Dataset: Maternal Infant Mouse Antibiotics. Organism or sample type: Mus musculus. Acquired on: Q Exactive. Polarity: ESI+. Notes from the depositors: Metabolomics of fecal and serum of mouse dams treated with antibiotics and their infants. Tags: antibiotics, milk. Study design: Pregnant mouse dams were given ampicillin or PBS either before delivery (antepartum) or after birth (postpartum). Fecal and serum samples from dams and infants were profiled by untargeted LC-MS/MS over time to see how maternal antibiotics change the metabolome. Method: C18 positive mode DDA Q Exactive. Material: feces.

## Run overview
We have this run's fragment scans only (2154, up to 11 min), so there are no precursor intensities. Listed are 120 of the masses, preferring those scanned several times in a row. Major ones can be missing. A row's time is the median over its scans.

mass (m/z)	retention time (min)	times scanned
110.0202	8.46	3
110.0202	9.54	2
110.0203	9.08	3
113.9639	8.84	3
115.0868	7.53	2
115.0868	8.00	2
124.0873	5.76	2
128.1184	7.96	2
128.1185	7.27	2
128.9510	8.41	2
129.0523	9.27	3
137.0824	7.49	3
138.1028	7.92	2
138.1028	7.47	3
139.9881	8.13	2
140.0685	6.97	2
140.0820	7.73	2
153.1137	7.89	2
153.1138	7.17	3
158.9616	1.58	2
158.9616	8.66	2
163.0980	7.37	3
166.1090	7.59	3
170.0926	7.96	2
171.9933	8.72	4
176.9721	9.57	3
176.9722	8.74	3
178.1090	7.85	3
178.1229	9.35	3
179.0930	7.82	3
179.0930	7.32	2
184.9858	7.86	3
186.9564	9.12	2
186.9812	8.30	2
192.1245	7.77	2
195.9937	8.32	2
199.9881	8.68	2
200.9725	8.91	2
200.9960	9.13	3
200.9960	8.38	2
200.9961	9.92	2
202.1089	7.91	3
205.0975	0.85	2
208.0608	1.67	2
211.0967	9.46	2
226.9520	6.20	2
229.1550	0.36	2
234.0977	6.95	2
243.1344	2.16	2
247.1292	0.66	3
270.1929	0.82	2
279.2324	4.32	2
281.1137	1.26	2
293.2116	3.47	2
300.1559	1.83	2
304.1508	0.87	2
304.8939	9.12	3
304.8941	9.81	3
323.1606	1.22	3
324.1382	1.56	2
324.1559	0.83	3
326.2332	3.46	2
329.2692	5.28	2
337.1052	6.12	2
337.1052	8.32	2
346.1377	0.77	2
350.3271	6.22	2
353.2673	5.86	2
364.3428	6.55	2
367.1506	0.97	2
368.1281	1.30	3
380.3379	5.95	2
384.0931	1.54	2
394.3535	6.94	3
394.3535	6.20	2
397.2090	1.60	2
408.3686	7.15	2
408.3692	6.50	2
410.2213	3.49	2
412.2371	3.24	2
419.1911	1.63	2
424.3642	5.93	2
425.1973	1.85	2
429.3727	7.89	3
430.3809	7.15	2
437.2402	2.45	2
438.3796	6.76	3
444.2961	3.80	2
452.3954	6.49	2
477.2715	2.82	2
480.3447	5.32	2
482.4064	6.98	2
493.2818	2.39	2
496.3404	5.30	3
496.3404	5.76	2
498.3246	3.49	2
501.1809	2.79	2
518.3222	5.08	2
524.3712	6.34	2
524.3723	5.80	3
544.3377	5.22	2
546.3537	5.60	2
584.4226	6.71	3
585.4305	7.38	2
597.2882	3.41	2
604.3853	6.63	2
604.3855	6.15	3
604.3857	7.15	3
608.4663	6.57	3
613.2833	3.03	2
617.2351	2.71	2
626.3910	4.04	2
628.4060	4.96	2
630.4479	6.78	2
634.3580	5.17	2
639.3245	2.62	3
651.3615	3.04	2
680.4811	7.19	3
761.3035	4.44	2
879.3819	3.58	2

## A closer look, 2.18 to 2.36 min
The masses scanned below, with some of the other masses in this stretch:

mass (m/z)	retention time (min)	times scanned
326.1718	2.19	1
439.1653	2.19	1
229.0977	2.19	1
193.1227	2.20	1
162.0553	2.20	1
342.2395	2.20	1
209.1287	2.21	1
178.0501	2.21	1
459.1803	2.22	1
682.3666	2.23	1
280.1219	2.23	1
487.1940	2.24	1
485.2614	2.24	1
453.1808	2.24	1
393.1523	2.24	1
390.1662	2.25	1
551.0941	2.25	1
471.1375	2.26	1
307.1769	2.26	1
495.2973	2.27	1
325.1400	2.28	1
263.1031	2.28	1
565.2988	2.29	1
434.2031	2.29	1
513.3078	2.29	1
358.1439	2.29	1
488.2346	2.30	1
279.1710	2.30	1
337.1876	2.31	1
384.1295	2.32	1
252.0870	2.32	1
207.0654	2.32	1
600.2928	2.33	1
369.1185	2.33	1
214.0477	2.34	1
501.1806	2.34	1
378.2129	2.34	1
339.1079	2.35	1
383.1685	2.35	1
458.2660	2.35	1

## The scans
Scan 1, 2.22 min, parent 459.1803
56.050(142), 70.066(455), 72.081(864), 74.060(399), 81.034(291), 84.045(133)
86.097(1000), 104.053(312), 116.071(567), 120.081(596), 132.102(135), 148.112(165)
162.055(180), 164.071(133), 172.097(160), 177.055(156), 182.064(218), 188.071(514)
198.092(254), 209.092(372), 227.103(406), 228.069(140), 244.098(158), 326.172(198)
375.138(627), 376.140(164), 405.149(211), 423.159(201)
Losses from the precursor: 2 H2O to 423.159, 3 H2O to 405.149. Ranked ion formulas (unconfirmed): C20H31N2O8S+ 0.67. Assuming C20H31N2O8S+: assigned product ions: 423.159 C20H27N2O6S+, 405.149 C20H25N2O5S+, 375.138 C19H23N2O4S+, 244.098 C14H14NO3+, 228.069 C10H14NO3S+, 227.103 C10H15N2O4+, 209.092 C10H13N2O3+, 198.092 C13H12NO+, 188.071 C11H10NO2+, 182.064 C9H12NOS+, 177.055 C10H9O3+, 172.097 C8H14NO3+, 164.071 C9H10NO2+, 162.055 C9H8NO2+, 148.112 C10H14N+, 132.102 C6H14NO2+, 120.081 C8H10N+, 116.071 C5H10NO2+, 104.053 C4H10NS+, 86.097 C5H12N+, 84.045 C4H6NO+, 81.034 C5H5O+, 74.060 C3H8NO+, 72.081 C4H10N+, 70.066 C4H8N+, 56.050 C3H6N+.

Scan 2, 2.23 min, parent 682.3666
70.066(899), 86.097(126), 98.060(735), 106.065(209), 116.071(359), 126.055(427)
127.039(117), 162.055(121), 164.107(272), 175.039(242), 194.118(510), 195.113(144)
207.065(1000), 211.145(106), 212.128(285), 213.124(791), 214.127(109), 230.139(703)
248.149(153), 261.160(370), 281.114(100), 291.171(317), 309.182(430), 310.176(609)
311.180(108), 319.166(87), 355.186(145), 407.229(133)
By mass alone: 164.107 C10H14NO+, 127.039 C6H7O3+, 126.055 C6H8NO2+, 116.071 C5H10NO2+, 106.065 C7H8N+, 98.060 C5H8NO+, 86.097 C5H12N+, 70.066 C4H8N+. Possible markers: 70.066 (proline immonium).

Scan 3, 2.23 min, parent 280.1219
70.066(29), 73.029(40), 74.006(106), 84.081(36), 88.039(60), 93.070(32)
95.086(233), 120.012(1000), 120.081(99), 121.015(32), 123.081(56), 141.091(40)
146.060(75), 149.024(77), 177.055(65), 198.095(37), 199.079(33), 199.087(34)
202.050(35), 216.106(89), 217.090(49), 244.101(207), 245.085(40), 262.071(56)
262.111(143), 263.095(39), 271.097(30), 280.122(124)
Likely formula C11H21NO5S ([M+H]+, ion C11H22NO5S+).
Candidates for C11H21NO5S [M+H]+, with the chance of each: CCCCCC(O)C(SCC(N)C(=O)O)C(=O)O (in silico), p=0.15; something else, p=0.85
Assigned peaks: 74.006 C2H4NS+; 88.039 C3H6NO2+; 95.086 C7H11+; 120.012 C3H6NO2S+; 120.081 C8H10N+; 123.081 C8H11O+; 146.060 C9H8NO+; 149.024 C8H5O3+; 216.106 C10H18NO2S+; 217.090 C10H17O3S+; 244.101 C11H18NO3S+; 262.111 C11H20NO4S+; 280.122 C11H22NO5S+ (precursor)

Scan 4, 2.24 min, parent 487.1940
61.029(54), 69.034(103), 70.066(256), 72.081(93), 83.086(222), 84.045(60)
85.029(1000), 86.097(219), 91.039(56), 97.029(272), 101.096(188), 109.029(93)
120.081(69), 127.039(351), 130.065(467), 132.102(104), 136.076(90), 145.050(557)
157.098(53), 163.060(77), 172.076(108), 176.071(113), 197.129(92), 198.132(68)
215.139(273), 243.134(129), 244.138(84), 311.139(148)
Likely formula C21H27NO11 ([M+NH4]+, ion C21H31N2O11+). A better scan would help confirm this.
Assigned peaks: 61.029 C2H5O2+; 69.034 C4H5O+; 70.066 C4H8N+; 72.081 C4H10N+; 83.086 C6H11+; 84.045 C4H6NO+; 85.029 C4H5O2+; 86.097 C5H12N+; 91.039 C3H7O3+; 97.029 C5H5O2+; 101.096 C6H13O+; 109.029 C6H5O2+; 120.081 C8H10N+; 127.039 C6H7O3+; 130.065 C9H8N+; 132.102 C6H14NO2+; 136.076 C8H10NO+; 145.050 C6H9O4+; 157.098 C7H13N2O2+; 163.060 C6H11O5+; 172.076 C11H10NO+; 176.071 C10H10NO2+; 197.129 C10H17N2O2+; 215.139 C10H19N2O3+; 243.134 C11H19N2O4+; 311.139 C18H19N2O3+

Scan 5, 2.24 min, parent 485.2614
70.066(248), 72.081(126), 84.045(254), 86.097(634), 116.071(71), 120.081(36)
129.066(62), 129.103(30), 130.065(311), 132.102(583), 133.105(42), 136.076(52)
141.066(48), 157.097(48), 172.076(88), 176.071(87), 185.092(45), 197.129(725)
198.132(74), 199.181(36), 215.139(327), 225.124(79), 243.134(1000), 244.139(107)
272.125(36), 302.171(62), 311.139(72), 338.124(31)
Tentative composition C22H37N4O8+.
Assigned peaks: 70.066 C4H8N+; 72.081 C4H10N+; 84.045 C4H6NO+; 86.097 C5H12N+; 116.071 C5H10NO2+; 129.066 C5H9N2O2+; 130.065 C9H8N+; 132.102 C6H14NO2+; 136.076 C8H10NO+; 141.066 C6H9N2O2+; 157.097 C7H13N2O2+; 172.076 C11H10NO+; 176.071 C10H10NO2+; 185.092 C8H13N2O3+; 197.129 C10H17N2O2+; 215.139 C10H19N2O3+; 225.124 C11H17N2O3+; 243.134 C11H19N2O4+; 302.171 C13H24N3O5+

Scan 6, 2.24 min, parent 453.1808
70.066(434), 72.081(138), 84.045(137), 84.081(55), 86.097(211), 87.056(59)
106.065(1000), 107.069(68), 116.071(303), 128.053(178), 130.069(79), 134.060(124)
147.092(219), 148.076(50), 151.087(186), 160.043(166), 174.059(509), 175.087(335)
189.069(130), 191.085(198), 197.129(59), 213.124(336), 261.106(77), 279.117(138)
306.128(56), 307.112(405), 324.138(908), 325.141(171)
Likely formula C20H28N4O6S ([M+H]+, ion C20H29N4O6S+). Class: Carboxylic acids and derivatives.
Candidates for C20H28N4O6S [M+H]+, with the chance of each: CC1(C)SC(CNC(=O)C(NC(=O)CCC(N)C(=O)O)c2ccccc2)NC1C(=O)O (in silico), p=0.17; something else, p=0.83
Assigned peaks: 70.066 C4H8N+; 72.081 C4H10N+; 84.045 C4H6NO+; 84.081 C5H10N+; 86.097 C5H12N+; 87.056 C3H7N2O+; 106.065 C7H8N+; 116.071 C5H10NO2+; 128.053 C6H10NS+; 130.069 C6H12NS+; 134.060 C8H8NO+; 147.092 C9H11N2+; 148.076 C9H10NO+; 151.087 C8H11N2O+; 160.043 C6H10NO2S+; 174.059 C7H12NO2S+; 175.087 C10H11N2O+; 197.129 C10H17N2O2+; 213.124 C10H17N2O3+; 261.106 C14H17N2OS+; 279.117 C14H19N2O2S+; 306.128 C15H20N3O2S+; 307.112 C15H19N2O3S+; 324.138 C15H22N3O3S+

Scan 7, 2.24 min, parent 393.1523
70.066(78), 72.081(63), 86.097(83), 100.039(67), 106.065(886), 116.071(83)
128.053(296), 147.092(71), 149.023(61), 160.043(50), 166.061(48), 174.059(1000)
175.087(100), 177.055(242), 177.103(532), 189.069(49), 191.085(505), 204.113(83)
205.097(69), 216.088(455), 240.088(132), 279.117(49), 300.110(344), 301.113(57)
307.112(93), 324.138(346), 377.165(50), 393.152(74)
Composition C16H21N6O6+; not identified further. A better scan would help confirm this.
Assigned peaks: 70.066 C4H8N+; 72.081 C4H10N+; 86.097 C5H12N+; 100.039 C4H6NO2+; 106.065 C7H8N+; 116.071 C5H10NO2+; 147.092 C9H11N2+; 149.023 C8H5O3+; 166.061 C7H8N3O2+; 175.087 C10H11N2O+; 177.055 C10H9O3+; 177.103 C10H13N2O+; 204.113 C11H14N3O+; 205.097 C11H13N2O2+; 216.088 C10H10N5O+; 240.088 C12H10N5O+; 300.110 C14H14N5O3+; 393.152 C16H21N6O6+ (precursor)

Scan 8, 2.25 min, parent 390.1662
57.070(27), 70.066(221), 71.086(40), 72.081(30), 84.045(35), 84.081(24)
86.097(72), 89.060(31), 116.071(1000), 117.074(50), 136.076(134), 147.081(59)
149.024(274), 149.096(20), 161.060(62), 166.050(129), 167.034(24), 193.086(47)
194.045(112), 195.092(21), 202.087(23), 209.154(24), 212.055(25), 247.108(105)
Ranked ion formulas (unconfirmed): C19H24N3O6+ 0.63. Top candidate: [M+H]+ of C19H23N3O6. Assuming C19H24N3O6+: peaks explained: 247.108 C13H15N2O3+, 194.045 C9H8NO4+, 193.086 C11H13O3+, 166.050 C8H8NO3+, 161.060 C10H9O2+, 149.024 C8H5O3+, 147.081 C10H11O+, 136.076 C8H10NO+, 116.071 C5H10NO2+, 86.097 C5H12N+, 71.086 C5H11+, 70.066 C4H8N+.

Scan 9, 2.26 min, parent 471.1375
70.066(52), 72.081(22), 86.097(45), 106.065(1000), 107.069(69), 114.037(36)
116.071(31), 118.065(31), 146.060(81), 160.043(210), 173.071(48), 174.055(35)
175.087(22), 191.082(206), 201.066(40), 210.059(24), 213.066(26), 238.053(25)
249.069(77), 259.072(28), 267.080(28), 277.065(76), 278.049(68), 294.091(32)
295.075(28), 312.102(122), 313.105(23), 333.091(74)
Likely formula C19H26N4O6S2 ([M+H]+, ion C19H27N4O6S2+).
Candidates for C19H26N4O6S2 [M+H]+, with the chance of each: CC1(C)SC(C(NC(=O)C(N)c2ccccc2)C(=O)NC(CS)C(=O)O)NC1C(=O)O (in silico), p=0.19; something else, p=0.81
Assigned peaks: 70.066 C4H8N+; 86.097 C5H12N+; 106.065 C7H8N+; 146.060 C9H8NO+; 160.043 C6H10NO2S+; 173.071 C10H9N2O+; 191.082 C10H11N2O2+; 249.069 C12H13N2O2S+; 312.102 C13H18N3O4S+

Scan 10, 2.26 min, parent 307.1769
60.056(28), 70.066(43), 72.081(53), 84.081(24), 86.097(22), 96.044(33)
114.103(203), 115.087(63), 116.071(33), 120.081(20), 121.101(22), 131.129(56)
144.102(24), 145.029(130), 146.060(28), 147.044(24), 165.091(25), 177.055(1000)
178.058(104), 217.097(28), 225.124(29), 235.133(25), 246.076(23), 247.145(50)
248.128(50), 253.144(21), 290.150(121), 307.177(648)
Composition C15H23N4O3+; not identified further.
Assigned peaks: 70.066 C4H8N+; 72.081 C4H10N+; 114.103 C5H12N3+; 115.087 C5H11N2O+; 131.129 C5H15N4+; 145.029 C9H5O2+; 177.055 C10H9O3+; 247.145 C14H19N2O2+; 248.128 C14H18NO3+; 290.150 C15H20N3O3+; 307.177 C15H23N4O3+ (precursor)

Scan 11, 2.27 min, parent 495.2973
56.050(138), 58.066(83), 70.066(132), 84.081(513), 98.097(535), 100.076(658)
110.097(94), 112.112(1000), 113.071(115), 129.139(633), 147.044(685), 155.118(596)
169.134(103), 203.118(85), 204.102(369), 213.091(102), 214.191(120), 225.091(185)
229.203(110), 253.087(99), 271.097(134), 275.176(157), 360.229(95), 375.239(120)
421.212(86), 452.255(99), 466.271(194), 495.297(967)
[M+H]+ of C28H38N4O4; a weak lead is O=C1CC(c2ccc(O)cc2)NCCCNCCCCN(C(=O)C=Cc2ccc(O)cc2)CCCN1 or something close to it.
Candidates for C28H38N4O4 [M+H]+, with the chance of each: O=C1CC(c2ccc(O)cc2)NCCCNCCCCN(C(=O)C=Cc2ccc(O)cc2)CCCN1, p=0.40; something else, p=0.60
Assigned peaks: 56.050 C3H6N+; 58.066 C3H8N+; 70.066 C4H8N+; 84.081 C5H10N+; 98.097 C6H12N+; 100.076 C5H10NO+; 110.097 C7H12N+; 112.112 C7H14N+; 113.071 C5H9N2O+; 129.139 C7H17N2+; 147.044 C9H7O2+; 155.118 C8H15N2O+; 169.134 C9H17N2O+; 203.118 C12H15N2O+; 204.102 C12H14NO2+; 213.091 C14H13O2+; 214.191 C11H24N3O+; 225.091 C15H13O2+; 229.203 C11H25N4O+; 253.087 C16H13O3+; 271.097 C16H15O4+; 275.176 C16H23N2O2+; 360.229 C20H30N3O3+; 375.239 C20H31N4O3+; 421.212 C25H29N2O4+; 452.255 C26H34N3O4+; 466.271 C27H36N3O4+; 495.297 C28H39N4O4+ (precursor)

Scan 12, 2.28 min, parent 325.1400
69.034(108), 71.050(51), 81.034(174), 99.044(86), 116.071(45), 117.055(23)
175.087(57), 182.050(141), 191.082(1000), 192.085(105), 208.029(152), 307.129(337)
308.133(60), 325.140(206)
Composition C15H21N2O6+; not identified further.
Assigned peaks: 69.034 C4H5O+; 71.050 C4H7O+; 81.034 C5H5O+; 99.044 C5H7O2+; 116.071 C5H10NO2+; 175.087 C10H11N2O+; 191.082 C10H11N2O2+; 307.129 C15H19N2O5+; 325.140 C15H21N2O6+ (precursor)

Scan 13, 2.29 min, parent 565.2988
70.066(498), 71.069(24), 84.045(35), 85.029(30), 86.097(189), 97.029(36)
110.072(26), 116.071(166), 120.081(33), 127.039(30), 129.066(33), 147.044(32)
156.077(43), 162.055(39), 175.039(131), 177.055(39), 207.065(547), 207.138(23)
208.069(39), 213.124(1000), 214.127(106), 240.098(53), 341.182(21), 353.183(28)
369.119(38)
By mass alone: 116.071 C5H10NO2+, 86.097 C5H12N+, 70.066 C4H8N+. Possible markers: 86.097 (leucine or isoleucine immonium), 70.066 (proline immonium).

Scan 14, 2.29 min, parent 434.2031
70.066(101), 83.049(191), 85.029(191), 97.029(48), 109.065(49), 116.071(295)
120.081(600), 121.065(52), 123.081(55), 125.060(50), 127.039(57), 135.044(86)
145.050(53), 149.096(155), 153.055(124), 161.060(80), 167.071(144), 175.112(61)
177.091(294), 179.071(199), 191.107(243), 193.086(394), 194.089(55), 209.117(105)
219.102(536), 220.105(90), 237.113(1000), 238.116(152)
Composition C19H32NO10+; not identified further.
Assigned peaks: 83.049 C5H7O+; 85.029 C4H5O2+; 97.029 C5H5O2+; 109.065 C7H9O+; 121.065 C8H9O+; 123.081 C8H11O+; 125.060 C7H9O2+; 127.039 C6H7O3+; 135.044 C8H7O2+; 145.050 C6H9O4+; 149.096 C10H13O+; 153.055 C8H9O3+; 161.060 C10H9O2+; 167.071 C9H11O3+; 175.112 C12H15O+; 177.091 C11H13O2+; 179.071 C10H11O3+; 191.107 C12H15O2+; 193.086 C11H13O3+; 209.117 C12H17O3+; 219.102 C13H15O3+; 237.113 C13H17O4+

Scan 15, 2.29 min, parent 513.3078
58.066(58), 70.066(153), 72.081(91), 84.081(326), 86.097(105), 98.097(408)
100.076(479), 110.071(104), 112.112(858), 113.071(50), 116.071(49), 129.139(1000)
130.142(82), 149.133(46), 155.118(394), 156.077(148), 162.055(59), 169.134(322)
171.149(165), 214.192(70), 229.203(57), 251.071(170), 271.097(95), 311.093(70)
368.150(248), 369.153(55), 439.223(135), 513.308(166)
Composition C28H41N4O5+; not identified further. Another ion of the same compound would help confirm this.
Assigned peaks: 58.066 C3H8N+; 70.066 C4H8N+; 72.081 C4H10N+; 84.081 C5H10N+; 86.097 C5H12N+; 98.097 C6H12N+; 100.076 C5H10NO+; 110.071 C5H8N3+; 112.112 C7H14N+; 113.071 C5H9N2O+; 116.071 C5H10NO2+; 129.139 C7H17N2+; 149.133 C11H17+; 155.118 C8H15N2O+; 156.077 C6H10N3O2+; 162.055 C9H8NO2+; 169.134 C9H17N2O+; 171.149 C9H19N2O+; 214.192 C11H24N3O+; 229.203 C11H25N4O+; 251.071 C16H11O3+; 271.097 C16H15O4+; 311.093 C18H15O5+; 368.150 C21H22NO5+; 439.223 C25H31N2O5+; 513.308 C28H41N4O5+ (precursor)

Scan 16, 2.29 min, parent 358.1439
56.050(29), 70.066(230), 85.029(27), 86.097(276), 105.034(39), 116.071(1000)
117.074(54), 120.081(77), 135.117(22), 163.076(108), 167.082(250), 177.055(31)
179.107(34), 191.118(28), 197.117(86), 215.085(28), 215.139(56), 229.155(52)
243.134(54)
Tentative composition C15H24N3O5S+.
Candidates, with the chance of each: CSCCC(NC(=O)C1CCC(=O)N1)C(=O)N1CCCC1C(=O)O as [M+H]+ (in silico), p=0.12; Glu-Met-Pro, CSCCC(NC(=O)C(N)CCC(=O)O)C(=O)N1CCCC1C(=O)O as [M+H-H2O]+, p=0.07; something else, p=0.81
Assigned peaks: 70.066 C4H8N+; 86.097 C5H12N+; 116.071 C5H10NO2+; 120.081 C8H10N+; 163.076 C10H11O2+; 167.082 C8H11N2O2+; 197.117 C11H17O3+; 215.139 C10H19N2O3+; 229.155 C11H21N2O3+; 243.134 C11H19N2O4+

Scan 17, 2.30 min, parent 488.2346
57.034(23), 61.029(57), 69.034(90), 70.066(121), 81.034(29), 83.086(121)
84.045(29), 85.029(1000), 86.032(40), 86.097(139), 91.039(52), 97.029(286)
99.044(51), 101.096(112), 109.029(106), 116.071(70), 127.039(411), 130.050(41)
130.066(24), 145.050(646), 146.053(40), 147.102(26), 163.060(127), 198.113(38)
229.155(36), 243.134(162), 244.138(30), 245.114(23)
Likely formula C19H34O13 ([M+NH4]+, ion C19H38NO13+).
Assigned peaks: 61.029 C2H5O2+; 69.034 C4H5O+; 83.086 C6H11+; 85.029 C4H5O2+; 91.039 C3H7O3+; 97.029 C5H5O2+; 99.044 C5H7O2+; 101.096 C6H13O+; 109.029 C6H5O2+; 127.039 C6H7O3+; 145.050 C6H9O4+; 163.060 C6H11O5+

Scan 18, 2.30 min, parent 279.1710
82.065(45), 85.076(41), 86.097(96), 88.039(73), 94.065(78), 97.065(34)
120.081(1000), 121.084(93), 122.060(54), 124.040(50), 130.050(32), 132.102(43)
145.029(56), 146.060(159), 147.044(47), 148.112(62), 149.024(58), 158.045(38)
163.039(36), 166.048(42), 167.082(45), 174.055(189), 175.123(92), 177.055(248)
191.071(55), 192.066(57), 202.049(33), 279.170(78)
Likely formula C15H22N2O3 ([M+H]+, ion C15H23N2O3+). Class: Carboxylic acids and derivatives.
Assigned peaks: 82.065 C5H8N+; 85.076 C4H9N2+; 86.097 C5H12N+; 88.039 C3H6NO2+; 94.065 C6H8N+; 120.081 C8H10N+; 122.060 C7H8NO+; 124.040 C6H6NO2+; 132.102 C6H14NO2+; 145.029 C9H5O2+; 146.060 C9H8NO+; 147.044 C9H7O2+; 148.112 C10H14N+; 149.024 C8H5O3+; 167.082 C8H11N2O2+; 175.123 C11H15N2+; 177.055 C10H9O3+; 191.071 C11H11O3+; 192.066 C10H10NO3+; 279.170 C15H23N2O3+ (precursor)

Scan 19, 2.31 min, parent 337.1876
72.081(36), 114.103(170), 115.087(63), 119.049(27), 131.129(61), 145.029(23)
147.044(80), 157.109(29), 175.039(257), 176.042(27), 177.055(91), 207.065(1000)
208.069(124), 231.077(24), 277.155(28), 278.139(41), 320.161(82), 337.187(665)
[M+H]+ of C16H24N4O4; best candidate, uncertain: Sinapoylagmatine, COc1cc(C=CC(=O)NCCCCN=C(N)N)cc(OC)c1O.
Candidates for C16H24N4O4 [M+H]+, with the chance of each: Sinapoylagmatine, COc1cc(C=CC(=O)NCCCCN=C(N)N)cc(OC)c1O, p=0.64; something else, p=0.36
Assigned peaks: 114.103 C5H12N3+; 115.087 C5H11N2O+; 131.129 C5H15N4+; 147.044 C9H7O2+; 175.039 C10H7O3+; 177.055 C10H9O3+; 207.065 C11H11O4+; 278.139 C15H20NO4+; 320.161 C16H22N3O4+; 337.187 C16H25N4O4+ (precursor)

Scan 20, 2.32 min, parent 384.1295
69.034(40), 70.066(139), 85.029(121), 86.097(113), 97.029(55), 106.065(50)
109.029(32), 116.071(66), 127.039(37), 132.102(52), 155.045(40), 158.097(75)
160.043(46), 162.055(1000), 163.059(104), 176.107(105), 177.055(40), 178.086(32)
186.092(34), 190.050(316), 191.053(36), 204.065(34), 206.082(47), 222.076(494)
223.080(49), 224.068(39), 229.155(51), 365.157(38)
Likely formula C17H21NO9 ([M+H]+, ion C17H22NO9+).
Assigned peaks: 69.034 C4H5O+; 70.066 C4H8N+; 85.029 C4H5O2+; 86.097 C5H12N+; 97.029 C5H5O2+; 106.065 C7H8N+; 116.071 C5H10NO2+; 132.102 C6H14NO2+; 158.097 C11H12N+; 162.055 C9H8NO2+; 176.107 C11H14NO+; 190.050 C10H8NO3+; 206.082 C11H12NO3+; 222.076 C11H12NO4+

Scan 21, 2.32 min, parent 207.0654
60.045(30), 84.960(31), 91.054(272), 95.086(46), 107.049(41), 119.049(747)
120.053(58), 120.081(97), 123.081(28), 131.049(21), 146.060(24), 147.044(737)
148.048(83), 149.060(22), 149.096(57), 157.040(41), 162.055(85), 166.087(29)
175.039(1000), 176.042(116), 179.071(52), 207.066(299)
Composition C11H11O4+; not identified further. Class: Cinnamic acids and derivatives.
Assigned peaks: 91.054 C7H7+; 107.049 C7H7O+; 119.049 C8H7O+; 147.044 C9H7O2+; 175.039 C10H7O3+; 179.071 C10H11O3+; 207.066 C11H11O4+ (precursor)

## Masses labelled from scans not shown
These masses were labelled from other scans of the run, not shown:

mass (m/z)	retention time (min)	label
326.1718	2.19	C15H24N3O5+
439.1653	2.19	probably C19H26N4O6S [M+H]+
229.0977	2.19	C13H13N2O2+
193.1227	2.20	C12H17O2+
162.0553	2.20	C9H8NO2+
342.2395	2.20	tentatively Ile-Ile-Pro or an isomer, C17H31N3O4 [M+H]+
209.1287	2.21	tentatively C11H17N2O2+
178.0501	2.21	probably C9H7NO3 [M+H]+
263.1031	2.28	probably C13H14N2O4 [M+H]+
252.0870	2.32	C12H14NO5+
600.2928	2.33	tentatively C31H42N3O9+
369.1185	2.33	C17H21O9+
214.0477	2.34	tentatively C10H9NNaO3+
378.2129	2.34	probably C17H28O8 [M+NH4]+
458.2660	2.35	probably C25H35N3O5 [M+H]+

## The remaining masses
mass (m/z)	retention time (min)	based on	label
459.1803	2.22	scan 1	unlabelled
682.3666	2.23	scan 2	unlabelled
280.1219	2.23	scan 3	probably C11H21NO5S [M+H]+
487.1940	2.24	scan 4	probably C21H27NO11 [M+NH4]+
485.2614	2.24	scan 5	tentatively C22H37N4O8+
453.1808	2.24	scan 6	probably C20H28N4O6S [M+H]+
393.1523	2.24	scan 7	probably C16H21N6O6+
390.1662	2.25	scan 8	unlabelled
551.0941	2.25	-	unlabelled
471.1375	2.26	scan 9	probably C19H26N4O6S2 [M+H]+
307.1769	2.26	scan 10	C15H23N4O3+
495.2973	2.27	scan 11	tentatively O=C1CC(c2ccc(O)cc2)NCCCNCCCCN(C(=O)C=Cc2ccc(O)cc2)CCCN1 or an isomer, C28H38N4O4 [M+H]+
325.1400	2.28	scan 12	C15H21N2O6+
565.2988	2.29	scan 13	unlabelled
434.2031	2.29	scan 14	C19H32NO10+
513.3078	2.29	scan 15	probably C28H41N4O5+
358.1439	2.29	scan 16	tentatively C15H24N3O5S+
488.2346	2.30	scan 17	probably C19H34O13 [M+NH4]+
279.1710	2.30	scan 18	probably C15H22N2O3 [M+H]+
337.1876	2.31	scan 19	tentatively Sinapoylagmatine, C16H24N4O4 [M+H]+
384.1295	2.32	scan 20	probably C17H21NO9 [M+H]+
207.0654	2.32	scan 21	C11H11O4+
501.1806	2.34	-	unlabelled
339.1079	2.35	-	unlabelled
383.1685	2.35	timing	probably [M+Na]+ of the molecule that gives 378.2129 (C17H28O8)

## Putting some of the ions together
- At 2.34 min, 2 masses probably come from one molecule, C17H28O8: 378.2129 [M+NH4]+ and 383.1685 [M+Na]+.